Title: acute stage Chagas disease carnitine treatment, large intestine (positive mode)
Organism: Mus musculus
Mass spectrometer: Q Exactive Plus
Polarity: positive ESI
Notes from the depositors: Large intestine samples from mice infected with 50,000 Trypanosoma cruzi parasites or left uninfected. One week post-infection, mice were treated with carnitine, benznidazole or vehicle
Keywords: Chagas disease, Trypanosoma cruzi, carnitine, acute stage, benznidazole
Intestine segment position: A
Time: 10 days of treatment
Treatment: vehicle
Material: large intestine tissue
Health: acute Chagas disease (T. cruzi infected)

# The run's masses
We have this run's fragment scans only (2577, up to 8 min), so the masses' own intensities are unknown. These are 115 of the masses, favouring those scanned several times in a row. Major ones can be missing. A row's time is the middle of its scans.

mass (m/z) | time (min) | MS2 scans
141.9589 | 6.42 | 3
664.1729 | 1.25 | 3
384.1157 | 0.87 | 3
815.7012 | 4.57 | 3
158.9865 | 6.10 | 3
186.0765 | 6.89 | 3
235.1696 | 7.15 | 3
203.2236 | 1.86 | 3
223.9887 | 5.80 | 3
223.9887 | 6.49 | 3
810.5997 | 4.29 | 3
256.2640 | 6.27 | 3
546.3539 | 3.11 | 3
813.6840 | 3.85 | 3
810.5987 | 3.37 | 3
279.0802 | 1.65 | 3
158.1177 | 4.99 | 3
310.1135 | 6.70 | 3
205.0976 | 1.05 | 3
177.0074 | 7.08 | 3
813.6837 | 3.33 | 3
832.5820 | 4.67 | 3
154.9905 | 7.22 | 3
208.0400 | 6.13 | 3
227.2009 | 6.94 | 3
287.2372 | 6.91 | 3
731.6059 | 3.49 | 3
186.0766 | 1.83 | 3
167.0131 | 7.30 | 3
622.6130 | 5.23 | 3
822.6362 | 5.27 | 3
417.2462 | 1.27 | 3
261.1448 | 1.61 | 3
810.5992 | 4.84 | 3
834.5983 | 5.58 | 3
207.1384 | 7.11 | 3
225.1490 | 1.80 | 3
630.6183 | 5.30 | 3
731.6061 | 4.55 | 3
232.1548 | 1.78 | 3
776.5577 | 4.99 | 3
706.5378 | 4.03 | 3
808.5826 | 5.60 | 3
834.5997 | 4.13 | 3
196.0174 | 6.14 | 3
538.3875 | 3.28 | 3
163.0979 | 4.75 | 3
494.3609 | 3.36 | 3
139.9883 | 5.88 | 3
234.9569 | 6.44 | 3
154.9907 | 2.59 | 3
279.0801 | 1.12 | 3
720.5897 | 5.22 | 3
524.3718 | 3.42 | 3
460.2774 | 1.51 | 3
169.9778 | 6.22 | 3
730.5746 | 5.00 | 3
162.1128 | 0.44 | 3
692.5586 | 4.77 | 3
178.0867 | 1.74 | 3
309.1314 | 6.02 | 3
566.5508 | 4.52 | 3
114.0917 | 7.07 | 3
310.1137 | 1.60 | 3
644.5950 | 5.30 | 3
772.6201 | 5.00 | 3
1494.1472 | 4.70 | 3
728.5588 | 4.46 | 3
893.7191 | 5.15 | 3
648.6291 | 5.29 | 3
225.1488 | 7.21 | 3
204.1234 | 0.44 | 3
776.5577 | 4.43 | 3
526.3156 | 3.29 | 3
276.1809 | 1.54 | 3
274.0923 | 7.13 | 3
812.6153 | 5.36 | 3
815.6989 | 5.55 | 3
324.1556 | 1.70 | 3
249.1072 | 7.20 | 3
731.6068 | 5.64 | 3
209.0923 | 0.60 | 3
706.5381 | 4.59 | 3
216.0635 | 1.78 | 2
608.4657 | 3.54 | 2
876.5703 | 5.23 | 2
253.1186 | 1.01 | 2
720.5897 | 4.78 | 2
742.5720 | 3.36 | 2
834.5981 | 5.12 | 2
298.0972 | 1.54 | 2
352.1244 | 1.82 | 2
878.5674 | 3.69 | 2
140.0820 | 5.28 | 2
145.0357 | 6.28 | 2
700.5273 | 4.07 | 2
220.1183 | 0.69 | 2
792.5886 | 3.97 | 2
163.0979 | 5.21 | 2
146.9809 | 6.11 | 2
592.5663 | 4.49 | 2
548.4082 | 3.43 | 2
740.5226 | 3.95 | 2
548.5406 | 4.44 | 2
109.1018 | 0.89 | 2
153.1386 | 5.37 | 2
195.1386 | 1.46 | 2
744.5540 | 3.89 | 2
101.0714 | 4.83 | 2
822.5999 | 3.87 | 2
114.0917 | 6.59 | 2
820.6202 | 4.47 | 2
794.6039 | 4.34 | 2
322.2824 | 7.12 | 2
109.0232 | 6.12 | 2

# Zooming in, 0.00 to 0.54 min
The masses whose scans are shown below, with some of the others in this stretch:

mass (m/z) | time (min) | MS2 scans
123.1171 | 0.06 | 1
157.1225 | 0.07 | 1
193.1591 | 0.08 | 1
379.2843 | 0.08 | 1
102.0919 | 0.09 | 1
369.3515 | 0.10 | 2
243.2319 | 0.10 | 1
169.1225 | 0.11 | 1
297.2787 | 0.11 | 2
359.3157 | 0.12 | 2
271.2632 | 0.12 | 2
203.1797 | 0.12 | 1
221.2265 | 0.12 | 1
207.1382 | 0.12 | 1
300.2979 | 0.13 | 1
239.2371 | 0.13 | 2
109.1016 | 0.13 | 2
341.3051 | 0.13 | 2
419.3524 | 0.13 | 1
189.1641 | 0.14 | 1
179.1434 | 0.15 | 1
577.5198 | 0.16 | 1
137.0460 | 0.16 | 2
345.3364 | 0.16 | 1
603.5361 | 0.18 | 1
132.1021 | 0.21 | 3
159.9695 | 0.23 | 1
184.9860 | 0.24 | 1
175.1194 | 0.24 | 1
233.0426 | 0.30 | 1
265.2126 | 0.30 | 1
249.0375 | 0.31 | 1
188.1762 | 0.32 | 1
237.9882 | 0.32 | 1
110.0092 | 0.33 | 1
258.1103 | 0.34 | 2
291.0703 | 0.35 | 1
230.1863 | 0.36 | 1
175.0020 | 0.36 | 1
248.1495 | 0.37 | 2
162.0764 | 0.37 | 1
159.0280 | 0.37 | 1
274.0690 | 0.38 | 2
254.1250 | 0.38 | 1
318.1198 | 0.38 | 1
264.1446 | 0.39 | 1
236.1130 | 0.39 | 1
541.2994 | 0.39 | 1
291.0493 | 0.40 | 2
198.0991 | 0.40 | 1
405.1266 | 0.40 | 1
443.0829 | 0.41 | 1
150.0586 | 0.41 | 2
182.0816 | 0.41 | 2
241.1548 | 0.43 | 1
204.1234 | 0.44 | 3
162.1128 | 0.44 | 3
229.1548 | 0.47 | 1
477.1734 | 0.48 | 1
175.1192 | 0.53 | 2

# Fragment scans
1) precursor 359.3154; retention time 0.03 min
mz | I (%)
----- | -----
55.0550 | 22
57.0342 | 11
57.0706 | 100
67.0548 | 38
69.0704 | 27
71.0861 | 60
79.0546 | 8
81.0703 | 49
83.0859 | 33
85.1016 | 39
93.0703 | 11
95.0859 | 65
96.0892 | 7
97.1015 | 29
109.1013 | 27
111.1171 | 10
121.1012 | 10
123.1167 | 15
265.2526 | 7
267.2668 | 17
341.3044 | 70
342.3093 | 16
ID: Ion C21H43O4+, likely [M+H]+ of C21H42O4; structure open. Estimated probability 0.98.
Annotated peaks: 55.0550: C4H7+; 57.0342: C3H5O+; 57.0706: C4H9+; 67.0548: C5H7+; 69.0704: C5H9+; 71.0861: C5H11+; 79.0546: C6H7+; 81.0703: C6H9+; 83.0859: C6H11+; 85.1016: C6H13+; 93.0703: C7H9+; 95.0859: C7H11+; 97.1015: C7H13+; 109.1013: C8H13+; 111.1171: C8H15+; 121.1012: C9H13+; 123.1167: C9H15+; 265.2526: C18H33O+; 341.3044: C21H41O3+ (loss of H2O)

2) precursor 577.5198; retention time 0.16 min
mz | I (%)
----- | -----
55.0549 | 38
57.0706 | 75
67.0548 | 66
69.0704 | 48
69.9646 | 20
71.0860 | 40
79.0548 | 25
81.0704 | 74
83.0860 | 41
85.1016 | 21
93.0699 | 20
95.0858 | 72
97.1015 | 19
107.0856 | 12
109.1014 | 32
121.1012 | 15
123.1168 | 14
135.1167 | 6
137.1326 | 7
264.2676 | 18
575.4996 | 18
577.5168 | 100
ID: Tentative composition C37H69O4+.
Annotated peaks: 55.0549: C4H7+; 57.0706: C4H9+; 67.0548: C5H7+; 69.0704: C5H9+; 71.0860: C5H11+; 79.0548: C6H7+; 81.0704: C6H9+; 83.0860: C6H11+; 85.1016: C6H13+; 93.0699: C7H9+; 95.0858: C7H11+; 97.1015: C7H13+; 107.0856: C8H11+; 109.1014: C8H13+; 121.1012: C9H13+; 123.1168: C9H15+; 135.1167: C10H15+; 137.1326: C10H17+; 577.5168: C37H69O4+ precursor

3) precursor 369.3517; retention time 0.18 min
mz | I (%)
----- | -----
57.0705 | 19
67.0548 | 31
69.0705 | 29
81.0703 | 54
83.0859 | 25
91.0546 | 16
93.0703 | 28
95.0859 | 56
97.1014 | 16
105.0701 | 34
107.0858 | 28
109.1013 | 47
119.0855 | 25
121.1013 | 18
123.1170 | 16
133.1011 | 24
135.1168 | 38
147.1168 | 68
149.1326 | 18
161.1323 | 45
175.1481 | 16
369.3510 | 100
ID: The ion is C27H45+. Estimated probability 1.00. Class: Steroids and steroid derivatives.
Annotated peaks: 57.0705: C4H9+; 67.0548: C5H7+; 69.0705: C5H9+; 81.0703: C6H9+; 83.0859: C6H11+; 91.0546: C7H7+; 93.0703: C7H9+; 95.0859: C7H11+; 97.1014: C7H13+; 105.0701: C8H9+; 107.0858: C8H11+; 109.1013: C8H13+; 119.0855: C9H11+; 121.1013: C9H13+; 123.1170: C9H15+; 133.1011: C10H13+; 135.1168: C10H15+; 147.1168: C11H15+; 149.1326: C11H17+; 161.1323: C12H17+; 175.1481: C13H19+; 369.3510: C27H45+ precursor

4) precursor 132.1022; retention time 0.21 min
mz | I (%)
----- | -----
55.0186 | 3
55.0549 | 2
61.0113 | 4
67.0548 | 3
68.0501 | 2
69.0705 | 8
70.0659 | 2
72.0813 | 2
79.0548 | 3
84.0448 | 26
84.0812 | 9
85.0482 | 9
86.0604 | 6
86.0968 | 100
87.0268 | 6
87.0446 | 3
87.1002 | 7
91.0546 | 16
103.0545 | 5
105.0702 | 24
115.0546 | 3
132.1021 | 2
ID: Ion C6H14NO2+, likely [M+H]+ of C6H13NO2; structure open. Estimated probability 0.96. Class: Carboxylic acids and derivatives.
Candidates for C6H13NO2 [M+H]+, with the chance of each: Leucine, CC(C)CC(N)C(=O)O, p=31%; Isoleucine, CCC(C)C(N)C(=O)O, p=11%; something else, p=58%
Annotated peaks: 69.0705: C5H9+ (loss of CH5NO2); 84.0448: C4H6NO+; 84.0812: C5H10N+ (loss of CH4O2); 86.0604: C4H8NO+ (loss of C2H6O); 86.0968: C5H12N+ (loss of CH2O2); 132.1021: C6H14NO2+ precursor

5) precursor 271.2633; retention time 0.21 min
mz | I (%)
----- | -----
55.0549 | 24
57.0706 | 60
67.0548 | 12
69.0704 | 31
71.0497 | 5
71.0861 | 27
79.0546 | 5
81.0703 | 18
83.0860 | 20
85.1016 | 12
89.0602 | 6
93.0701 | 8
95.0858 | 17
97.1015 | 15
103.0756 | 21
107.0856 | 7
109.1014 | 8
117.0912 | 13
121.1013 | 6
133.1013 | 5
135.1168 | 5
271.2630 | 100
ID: Ion C17H35O2+, likely [M+H]+ of C17H34O2; structure open. Estimated probability 0.97.
Candidates for C17H34O2 [M+H]+, with the chance of each: Methyl hexadecanoate, CCCCCCCCCCCCCCCC(=O)OC, p=19%; something else, p=81%
Annotated peaks: 55.0549: C4H7+; 57.0706: C4H9+; 67.0548: C5H7+; 69.0704: C5H9+; 71.0497: C4H7O+; 71.0861: C5H11+; 79.0546: C6H7+; 81.0703: C6H9+; 83.0860: C6H11+; 85.1016: C6H13+; 93.0701: C7H9+; 95.0858: C7H11+; 97.1015: C7H13+; 103.0756: C5H11O2+; 107.0856: C8H11+; 109.1014: C8H13+; 117.0912: C6H13O2+; 121.1013: C9H13+; 135.1168: C10H15+; 271.2630: C17H35O2+ precursor

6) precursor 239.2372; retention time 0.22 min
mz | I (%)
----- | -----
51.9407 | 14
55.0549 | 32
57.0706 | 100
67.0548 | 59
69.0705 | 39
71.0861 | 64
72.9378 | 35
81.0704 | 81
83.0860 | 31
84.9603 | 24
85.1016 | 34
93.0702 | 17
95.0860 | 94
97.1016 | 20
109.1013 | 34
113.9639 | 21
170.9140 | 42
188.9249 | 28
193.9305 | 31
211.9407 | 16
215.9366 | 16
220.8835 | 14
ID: The ion is C16H31O+. Estimated probability 1.00. Class: Fatty Acyls.
Annotated peaks: 55.0549: C4H7+; 57.0706: C4H9+; 67.0548: C5H7+; 69.0705: C5H9+; 71.0861: C5H11+; 81.0704: C6H9+; 83.0860: C6H11+; 85.1016: C6H13+; 93.0702: C7H9+; 95.0860: C7H11+; 97.1016: C7H13+; 109.1013: C8H13+

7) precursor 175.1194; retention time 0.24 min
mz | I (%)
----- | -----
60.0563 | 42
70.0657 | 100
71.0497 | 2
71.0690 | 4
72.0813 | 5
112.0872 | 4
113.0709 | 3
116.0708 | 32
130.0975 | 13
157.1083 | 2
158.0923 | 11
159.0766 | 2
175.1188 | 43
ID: [M+H]+ of Arginine (C6H14N4O2); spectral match. N=C(N)NCCCC(N)C(=O)O.
Annotated peaks: 70.0657: C4H8N+; 71.0497: C4H7O+; 72.0813: C4H10N+; 112.0872: C5H10N3+ (loss of CH5NO2); 116.0708: C5H10NO2+ (*CCCC(N)C(=O)O); 130.0975: C5H12N3O+ (loss of CH3NO); 158.0923: C6H12N3O2+ (loss of NH3); 175.1188: C6H15N4O2+ precursor

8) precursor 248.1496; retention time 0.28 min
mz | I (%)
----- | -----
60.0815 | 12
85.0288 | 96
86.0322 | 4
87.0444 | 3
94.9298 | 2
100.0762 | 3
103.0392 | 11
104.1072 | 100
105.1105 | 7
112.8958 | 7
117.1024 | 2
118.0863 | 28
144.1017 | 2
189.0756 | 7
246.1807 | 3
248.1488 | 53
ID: Fragments are those of a acylcarnitine. Mass fits CAR 4:0;O, C11H21NO5, as [M+H]+.
Annotated peaks: 60.0815: C3H10N+; 85.0288: C4H5O2+; 103.0392: C4H7O3+; 104.1072: C5H14NO+; 118.0863: C5H12NO2+; 189.0756: C8H13O5+ (loss of C3H9N); 248.1488: C11H22NO5+ precursor

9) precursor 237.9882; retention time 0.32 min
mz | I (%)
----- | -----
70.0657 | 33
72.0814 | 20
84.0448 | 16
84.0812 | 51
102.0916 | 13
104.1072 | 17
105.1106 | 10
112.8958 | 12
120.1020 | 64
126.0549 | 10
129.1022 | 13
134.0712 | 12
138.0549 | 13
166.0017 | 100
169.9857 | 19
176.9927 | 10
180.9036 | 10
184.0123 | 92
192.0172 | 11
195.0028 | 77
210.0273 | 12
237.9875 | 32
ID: Unknown.

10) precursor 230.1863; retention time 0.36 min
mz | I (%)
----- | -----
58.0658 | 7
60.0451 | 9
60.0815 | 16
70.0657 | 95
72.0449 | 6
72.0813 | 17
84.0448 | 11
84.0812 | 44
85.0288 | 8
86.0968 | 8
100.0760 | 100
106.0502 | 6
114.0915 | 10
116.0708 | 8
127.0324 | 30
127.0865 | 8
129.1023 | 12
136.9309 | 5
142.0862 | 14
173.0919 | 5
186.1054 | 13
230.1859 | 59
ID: Tentative composition C11H24N3O2+. Estimated probability 0.88.
Candidates for C11H24N3O2 [M]+, with the chance of each: CC(=O)NCCCCNC(=O)C[N+](C)(C)C (in silico), p=14%; something else, p=86%
Annotated peaks: 58.0658: C3H8N+; 60.0451: C2H6NO+; 60.0815: C3H10N+; 70.0657: C4H8N+; 72.0449: C3H6NO+; 72.0813: C4H10N+; 84.0448: C4H6NO+; 84.0812: C5H10N+; 85.0288: C4H5O2+; 86.0968: C5H12N+; 100.0760: C5H10NO+; 114.0915: C6H12NO+; 116.0708: C5H10NO2+; 127.0865: C6H11N2O+; 129.1023: C6H13N2O+; 142.0862: C7H12NO2+ (loss of C4H12N2); 230.1859: C11H24N3O2+ precursor

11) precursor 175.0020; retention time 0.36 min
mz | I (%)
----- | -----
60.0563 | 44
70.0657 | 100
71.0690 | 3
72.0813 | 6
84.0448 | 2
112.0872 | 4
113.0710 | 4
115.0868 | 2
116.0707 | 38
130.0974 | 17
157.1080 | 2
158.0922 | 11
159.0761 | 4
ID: No confident match or formula.

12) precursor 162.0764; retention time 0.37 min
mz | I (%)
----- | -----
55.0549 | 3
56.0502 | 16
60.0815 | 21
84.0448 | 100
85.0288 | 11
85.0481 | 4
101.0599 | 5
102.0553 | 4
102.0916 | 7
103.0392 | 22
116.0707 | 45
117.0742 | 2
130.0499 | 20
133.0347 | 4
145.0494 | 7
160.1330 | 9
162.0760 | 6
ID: [M+H]+ of C6H11NO4. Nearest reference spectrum Glutamic acid gamma methyl ester, COC(=O)CCC(N)C(=O)O; the fit is partial, so an isomer is as likely.
Annotated peaks: 56.0502: C3H6N+; 84.0448: C4H6NO+ (loss of C2H6O3); 85.0288: C4H5O2+ (loss of C2H7NO2); 102.0553: C4H8NO2+ (loss of C2H4O2); 103.0392: C4H7O3+ (loss of C2H5NO); 116.0707: C5H10NO2+ (loss of CH2O2); 130.0499: C5H8NO3+ (loss of CH4O); 145.0494: C6H9O4+ (loss of NH3); 162.0760: C6H12NO4+ precursor

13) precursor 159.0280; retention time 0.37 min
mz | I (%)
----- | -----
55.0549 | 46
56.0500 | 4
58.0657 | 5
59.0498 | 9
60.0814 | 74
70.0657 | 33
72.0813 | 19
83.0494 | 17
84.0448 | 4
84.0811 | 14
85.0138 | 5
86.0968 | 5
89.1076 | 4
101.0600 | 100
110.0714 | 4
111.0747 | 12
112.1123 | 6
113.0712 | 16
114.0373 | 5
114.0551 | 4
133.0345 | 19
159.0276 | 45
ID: Small ions: 83.0494 C5H7O+, 59.0498 C3H7O+, 55.0549 C4H7+.

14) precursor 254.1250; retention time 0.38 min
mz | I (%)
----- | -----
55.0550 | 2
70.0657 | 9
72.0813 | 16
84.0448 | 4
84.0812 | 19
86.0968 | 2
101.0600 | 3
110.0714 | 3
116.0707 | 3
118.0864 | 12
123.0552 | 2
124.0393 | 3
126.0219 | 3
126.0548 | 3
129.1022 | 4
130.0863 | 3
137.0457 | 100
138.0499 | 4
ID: [M+NH4]+ of C10H12N4O3; best candidate, uncertain: Didanosine, O=c1nc[nH]c2c1ncn2C1CCC(CO)O1. Estimated probability 0.65.
Candidates for C10H12N4O3 [M+NH4]+, with the chance of each: Didanosine, O=c1nc[nH]c2c1ncn2C1CCC(CO)O1, p=65%; something else, p=35%
Annotated peaks: 70.0657: C4H8N+; 72.0813: C4H10N+; 84.0448: C4H6NO+; 84.0812: C5H10N+; 118.0864: C5H12NO2+; 137.0457: C5H5N4O+

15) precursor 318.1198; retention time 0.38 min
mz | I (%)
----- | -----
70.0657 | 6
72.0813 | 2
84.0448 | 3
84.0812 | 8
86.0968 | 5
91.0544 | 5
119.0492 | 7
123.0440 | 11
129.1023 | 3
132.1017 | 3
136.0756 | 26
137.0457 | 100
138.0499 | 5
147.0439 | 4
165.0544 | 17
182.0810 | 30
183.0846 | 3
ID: Small ions: 84.0812 C5H10N+, 70.0657 C4H8N+. Formula candidates: C14H24NO3S2+, score 0.18.

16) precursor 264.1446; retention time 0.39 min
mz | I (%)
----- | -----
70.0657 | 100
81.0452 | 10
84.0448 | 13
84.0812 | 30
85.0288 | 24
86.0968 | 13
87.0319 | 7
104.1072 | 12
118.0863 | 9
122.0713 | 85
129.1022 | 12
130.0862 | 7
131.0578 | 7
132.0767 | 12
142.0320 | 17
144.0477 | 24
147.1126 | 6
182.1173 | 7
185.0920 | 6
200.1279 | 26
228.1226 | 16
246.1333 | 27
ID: The ion is C11H22NO6+. Estimated probability 0.97.
Annotated peaks: 70.0657: C4H8N+; 84.0448: C4H6NO+; 84.0812: C5H10N+; 85.0288: C4H5O2+; 86.0968: C5H12N+; 104.1072: C5H14NO+; 118.0863: C5H12NO2+; 130.0862: C6H12NO2+; 182.1173: C10H16NO2+; 200.1279: C10H18NO3+ (loss of CH2O2 + H2O); 228.1226: C11H18NO4+ (loss of 2 H2O); 246.1333: C11H20NO5+ (loss of H2O)

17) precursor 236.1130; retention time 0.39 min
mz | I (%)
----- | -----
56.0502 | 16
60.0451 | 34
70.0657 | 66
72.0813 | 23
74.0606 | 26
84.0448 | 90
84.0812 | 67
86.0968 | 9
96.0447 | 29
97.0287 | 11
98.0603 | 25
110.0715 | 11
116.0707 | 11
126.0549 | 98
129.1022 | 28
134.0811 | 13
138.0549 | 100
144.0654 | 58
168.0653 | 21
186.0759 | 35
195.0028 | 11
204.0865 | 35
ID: [M+H]+ of C9H17NO6; a weak lead is Methyl 2-acetamido-2-deoxy-glucopyranoside, COC1OC(CO)C(O)C(O)C1NC(C)=O or something close to it. Estimated probability 0.69.
Candidates for C9H17NO6 [M+H]+, with the chance of each: Methyl 2-acetamido-2-deoxy-glucopyranoside, COC1OC(CO)C(O)C(O)C1NC(C)=O, p=21%; COC1C(O)C(CO)OC(O)C1NC(C)=O, p=3%; something else, p=76%
Annotated peaks: 56.0502: C3H6N+; 60.0451: C2H6NO+; 70.0657: C4H8N+; 72.0813: C4H10N+; 74.0606: C3H8NO+; 84.0448: C4H6NO+; 84.0812: C5H10N+; 86.0968: C5H12N+; 96.0447: C5H6NO+; 97.0287: C5H5O2+; 98.0603: C5H8NO+; 116.0707: C5H10NO2+; 126.0549: C6H8NO2+; 134.0811: C5H12NO3+; 138.0549: C7H8NO2+; 144.0654: C6H10NO3+ (loss of C3H8O3); 168.0653: C8H10NO3+; 186.0759: C8H12NO4+; 204.0865: C8H14NO5+ (loss of CH4O)

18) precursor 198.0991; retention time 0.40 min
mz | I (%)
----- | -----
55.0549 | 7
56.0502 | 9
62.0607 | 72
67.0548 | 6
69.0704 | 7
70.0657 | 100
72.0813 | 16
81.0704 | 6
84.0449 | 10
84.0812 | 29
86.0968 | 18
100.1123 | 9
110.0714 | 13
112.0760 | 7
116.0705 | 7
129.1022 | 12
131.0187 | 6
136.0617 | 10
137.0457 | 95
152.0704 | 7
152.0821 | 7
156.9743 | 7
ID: Small ions: 152.0821 C7H10N3O+, 110.0714 C5H8N3+, 86.0968 C5H12N+, 81.0704 C6H9+, 72.0813 C4H10N+, 70.0657 C4H8N+, 69.0704 C5H9+, 67.0548 C5H7+, 62.0607 C2H8NO+, 56.0502 C3H6N+, 55.0549 C4H7+. Often a marker: 86.0968 (leucine or isoleucine immonium), 70.0657 (proline immonium); isomers are possible.

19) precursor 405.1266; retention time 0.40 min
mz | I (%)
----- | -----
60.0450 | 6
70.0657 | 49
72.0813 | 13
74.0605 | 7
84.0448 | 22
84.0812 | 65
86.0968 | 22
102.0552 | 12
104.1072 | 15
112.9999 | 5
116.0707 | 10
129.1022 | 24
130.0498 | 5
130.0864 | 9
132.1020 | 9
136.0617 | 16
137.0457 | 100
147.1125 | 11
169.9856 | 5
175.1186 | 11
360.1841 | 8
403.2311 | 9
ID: Small ions: 147.1125 C6H15N2O2+, 116.0707 C5H10NO2+, 104.1072 C5H14NO+, 102.0552 C4H8NO2+, 86.0968 C5H12N+, 84.0812 C5H10N+, 84.0448 C4H6NO+, 74.0605 C3H8NO+, 72.0813 C4H10N+, 70.0657 C4H8N+, 60.0450 C2H6NO+. Often a marker: 104.1072 (choline), 86.0968 (leucine or isoleucine immonium), 84.0812 (lysine or pipecolate immonium); isomers are possible. Formula candidates: C15H17N8O6+, score 0.20.

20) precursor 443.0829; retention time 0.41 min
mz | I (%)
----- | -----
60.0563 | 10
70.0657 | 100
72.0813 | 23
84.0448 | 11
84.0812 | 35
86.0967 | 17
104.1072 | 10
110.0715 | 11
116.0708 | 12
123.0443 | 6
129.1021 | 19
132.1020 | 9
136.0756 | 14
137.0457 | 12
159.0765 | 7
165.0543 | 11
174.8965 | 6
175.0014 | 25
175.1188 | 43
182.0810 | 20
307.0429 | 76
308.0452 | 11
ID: Small ions: 159.0765 C6H11N2O3+, 116.0708 C5H10NO2+, 110.0715 C5H8N3+, 104.1072 C5H14NO+, 86.0967 C5H12N+, 84.0812 C5H10N+, 84.0448 C4H6NO+, 72.0813 C4H10N+, 70.0657 C4H8N+. Often a marker: 84.0812 (lysine or pipecolate immonium), 70.0657 (proline immonium); isomers are possible.

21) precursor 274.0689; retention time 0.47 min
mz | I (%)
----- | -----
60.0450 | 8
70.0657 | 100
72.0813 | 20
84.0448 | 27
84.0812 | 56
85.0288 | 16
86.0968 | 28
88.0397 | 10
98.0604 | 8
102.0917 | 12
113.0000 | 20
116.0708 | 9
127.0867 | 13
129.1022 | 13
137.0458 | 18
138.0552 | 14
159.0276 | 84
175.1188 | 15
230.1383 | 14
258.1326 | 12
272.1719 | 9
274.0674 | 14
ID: Appears at about the same time as scan 17, and the two masses fit one molecule, C9H17NO6, as [M+H]+ there and [M+K]+ here. The ion is then C9H17KNO6+.
Annotated peaks: 60.0450: C2H6NO+; 70.0657: C4H8N+; 72.0813: C4H10N+; 84.0448: C4H6NO+; 84.0812: C5H10N+; 85.0288: C4H5O2+; 86.0968: C5H12N+; 88.0397: C3H6NO2+; 98.0604: C5H8NO+; 102.0917: C5H12NO+; 113.0000: C3H6KO2+; 116.0708: C5H10NO2+; 137.0458: C4H9O5+; 138.0552: C7H8NO2+; 274.0674: C9H17KNO6+ precursor

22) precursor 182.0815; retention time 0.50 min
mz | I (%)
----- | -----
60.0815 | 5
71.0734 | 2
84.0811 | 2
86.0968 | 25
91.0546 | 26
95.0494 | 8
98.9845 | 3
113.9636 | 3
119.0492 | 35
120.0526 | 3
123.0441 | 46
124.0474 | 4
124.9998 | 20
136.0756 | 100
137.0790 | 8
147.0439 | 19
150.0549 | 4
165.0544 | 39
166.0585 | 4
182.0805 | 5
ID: [M+H]+, C9H11NO3, NC(Cc1ccc(O)cc1)C(=O)O, Tyrosine [level 2].
Annotated peaks: 91.0546: C7H7+ (loss of C2H5NO3); 95.0494: C6H7O+ (loss of C3H5NO2); 119.0492: C8H7O+ (loss of CH5NO2); 123.0441: C7H7O2+ (loss of C2H5NO); 136.0756: C8H10NO+ (loss of CH2O2); 147.0439: C9H7O2+ (loss of H2O + NH3); 165.0544: C9H9O3+ (loss of NH3); 182.0805: C9H12NO3+ precursor

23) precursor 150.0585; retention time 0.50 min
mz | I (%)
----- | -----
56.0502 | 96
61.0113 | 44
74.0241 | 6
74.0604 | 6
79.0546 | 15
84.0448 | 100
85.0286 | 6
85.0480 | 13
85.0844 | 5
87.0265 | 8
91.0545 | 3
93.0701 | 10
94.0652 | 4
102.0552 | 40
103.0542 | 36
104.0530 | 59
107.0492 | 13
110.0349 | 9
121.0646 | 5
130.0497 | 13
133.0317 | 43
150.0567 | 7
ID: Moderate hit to Methionine, CSCCC(N)C(=O)O; C5H11NO2S as [M+H]+. The formula is firmer than the structure.
Annotated peaks: 56.0502: C3H6N+ (loss of C2H6O2S); 61.0113: C2H5S+ (loss of C3H7NO2); 74.0241: C2H4NO2+ (loss of C3H8S); 74.0604: C3H8NO+ (loss of C2H4OS); 84.0448: C4H6NO+; 85.0286: C4H5O2+; 87.0265: C4H7S+ (loss of CH5NO2); 102.0552: C4H8NO2+ (loss of CH4S); 104.0530: C4H10NS+ (loss of CH2O2); 133.0317: C5H9O2S+ (loss of NH3)

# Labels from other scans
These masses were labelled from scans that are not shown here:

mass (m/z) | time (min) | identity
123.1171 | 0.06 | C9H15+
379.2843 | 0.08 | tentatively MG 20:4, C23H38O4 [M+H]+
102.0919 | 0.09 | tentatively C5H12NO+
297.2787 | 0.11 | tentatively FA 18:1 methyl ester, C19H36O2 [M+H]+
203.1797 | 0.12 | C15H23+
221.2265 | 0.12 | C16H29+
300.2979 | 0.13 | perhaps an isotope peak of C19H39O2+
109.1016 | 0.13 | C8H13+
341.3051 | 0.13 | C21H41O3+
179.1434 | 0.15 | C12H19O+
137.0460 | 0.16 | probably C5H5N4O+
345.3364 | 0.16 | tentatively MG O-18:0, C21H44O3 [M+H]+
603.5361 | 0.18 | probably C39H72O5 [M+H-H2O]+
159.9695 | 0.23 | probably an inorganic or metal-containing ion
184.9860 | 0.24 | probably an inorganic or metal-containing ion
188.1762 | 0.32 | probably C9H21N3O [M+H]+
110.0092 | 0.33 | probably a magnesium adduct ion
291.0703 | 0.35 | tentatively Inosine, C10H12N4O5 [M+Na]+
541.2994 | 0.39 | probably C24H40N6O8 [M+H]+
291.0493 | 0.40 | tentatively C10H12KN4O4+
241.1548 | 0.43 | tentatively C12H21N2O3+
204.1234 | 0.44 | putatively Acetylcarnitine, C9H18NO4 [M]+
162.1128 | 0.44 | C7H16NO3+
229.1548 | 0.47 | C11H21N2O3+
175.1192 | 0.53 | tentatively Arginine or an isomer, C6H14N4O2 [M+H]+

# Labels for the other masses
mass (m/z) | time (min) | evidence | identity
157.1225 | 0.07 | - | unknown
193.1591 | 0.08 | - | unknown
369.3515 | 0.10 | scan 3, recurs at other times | C27H45+ (perhaps background, or a peak's tail)
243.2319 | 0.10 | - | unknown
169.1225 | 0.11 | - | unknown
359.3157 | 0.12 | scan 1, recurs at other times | probably C21H42O4 [M+H]+ (perhaps background, or a peak's tail)
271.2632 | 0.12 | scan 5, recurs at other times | probably C17H34O2 [M+H]+ (perhaps background, or a peak's tail)
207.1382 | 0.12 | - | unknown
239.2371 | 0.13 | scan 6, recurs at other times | C16H31O+ (perhaps background, or a peak's tail)
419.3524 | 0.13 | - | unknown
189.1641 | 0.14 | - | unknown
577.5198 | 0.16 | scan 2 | tentatively C37H69O4+
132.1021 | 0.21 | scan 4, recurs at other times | probably C6H13NO2 [M+H]+ (perhaps background, or a peak's tail)
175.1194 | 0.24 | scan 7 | putatively Arginine, C6H14N4O2 [M+H]+
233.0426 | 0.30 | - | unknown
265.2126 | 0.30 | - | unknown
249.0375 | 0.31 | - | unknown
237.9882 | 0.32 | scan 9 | unknown
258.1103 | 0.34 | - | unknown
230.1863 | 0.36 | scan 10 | tentatively C11H24N3O2+
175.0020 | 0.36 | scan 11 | unknown
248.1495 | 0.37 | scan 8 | CAR 4:0;O, C11H21NO5 [M+H]+
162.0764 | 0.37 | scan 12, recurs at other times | tentatively Glutamic acid gamma methyl ester or an isomer, C6H11NO4 [M+H]+ (perhaps background, or a peak's tail)
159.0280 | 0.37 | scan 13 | unknown
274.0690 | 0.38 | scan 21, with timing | probably [M+K]+ of the molecule that gives 236.1130 (tentatively Methyl 2-acetamido-2-deoxy-glucopyranoside or an isomer)
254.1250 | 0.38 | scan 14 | tentatively Didanosine, C10H12N4O3 [M+NH4]+
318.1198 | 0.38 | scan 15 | unknown
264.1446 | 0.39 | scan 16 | C11H22NO6+
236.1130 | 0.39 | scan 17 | tentatively Methyl 2-acetamido-2-deoxy-glucopyranoside or an isomer, C9H17NO6 [M+H]+
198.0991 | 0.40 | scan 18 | unknown
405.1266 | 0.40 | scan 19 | unknown
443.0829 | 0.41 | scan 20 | unknown
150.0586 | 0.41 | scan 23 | tentatively Methionine or an isomer, C5H11NO2S [M+H]+
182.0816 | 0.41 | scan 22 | putatively Tyrosine, C9H11NO3 [M+H]+
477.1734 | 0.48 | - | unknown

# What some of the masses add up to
- At 0.39 min, 2 masses probably come from one molecule, tentatively Methyl 2-acetamido-2-deoxy-glucopyranoside or an isomer (C9H17NO6): 236.1130 [M+H]+ and 274.0690 [M+K]+.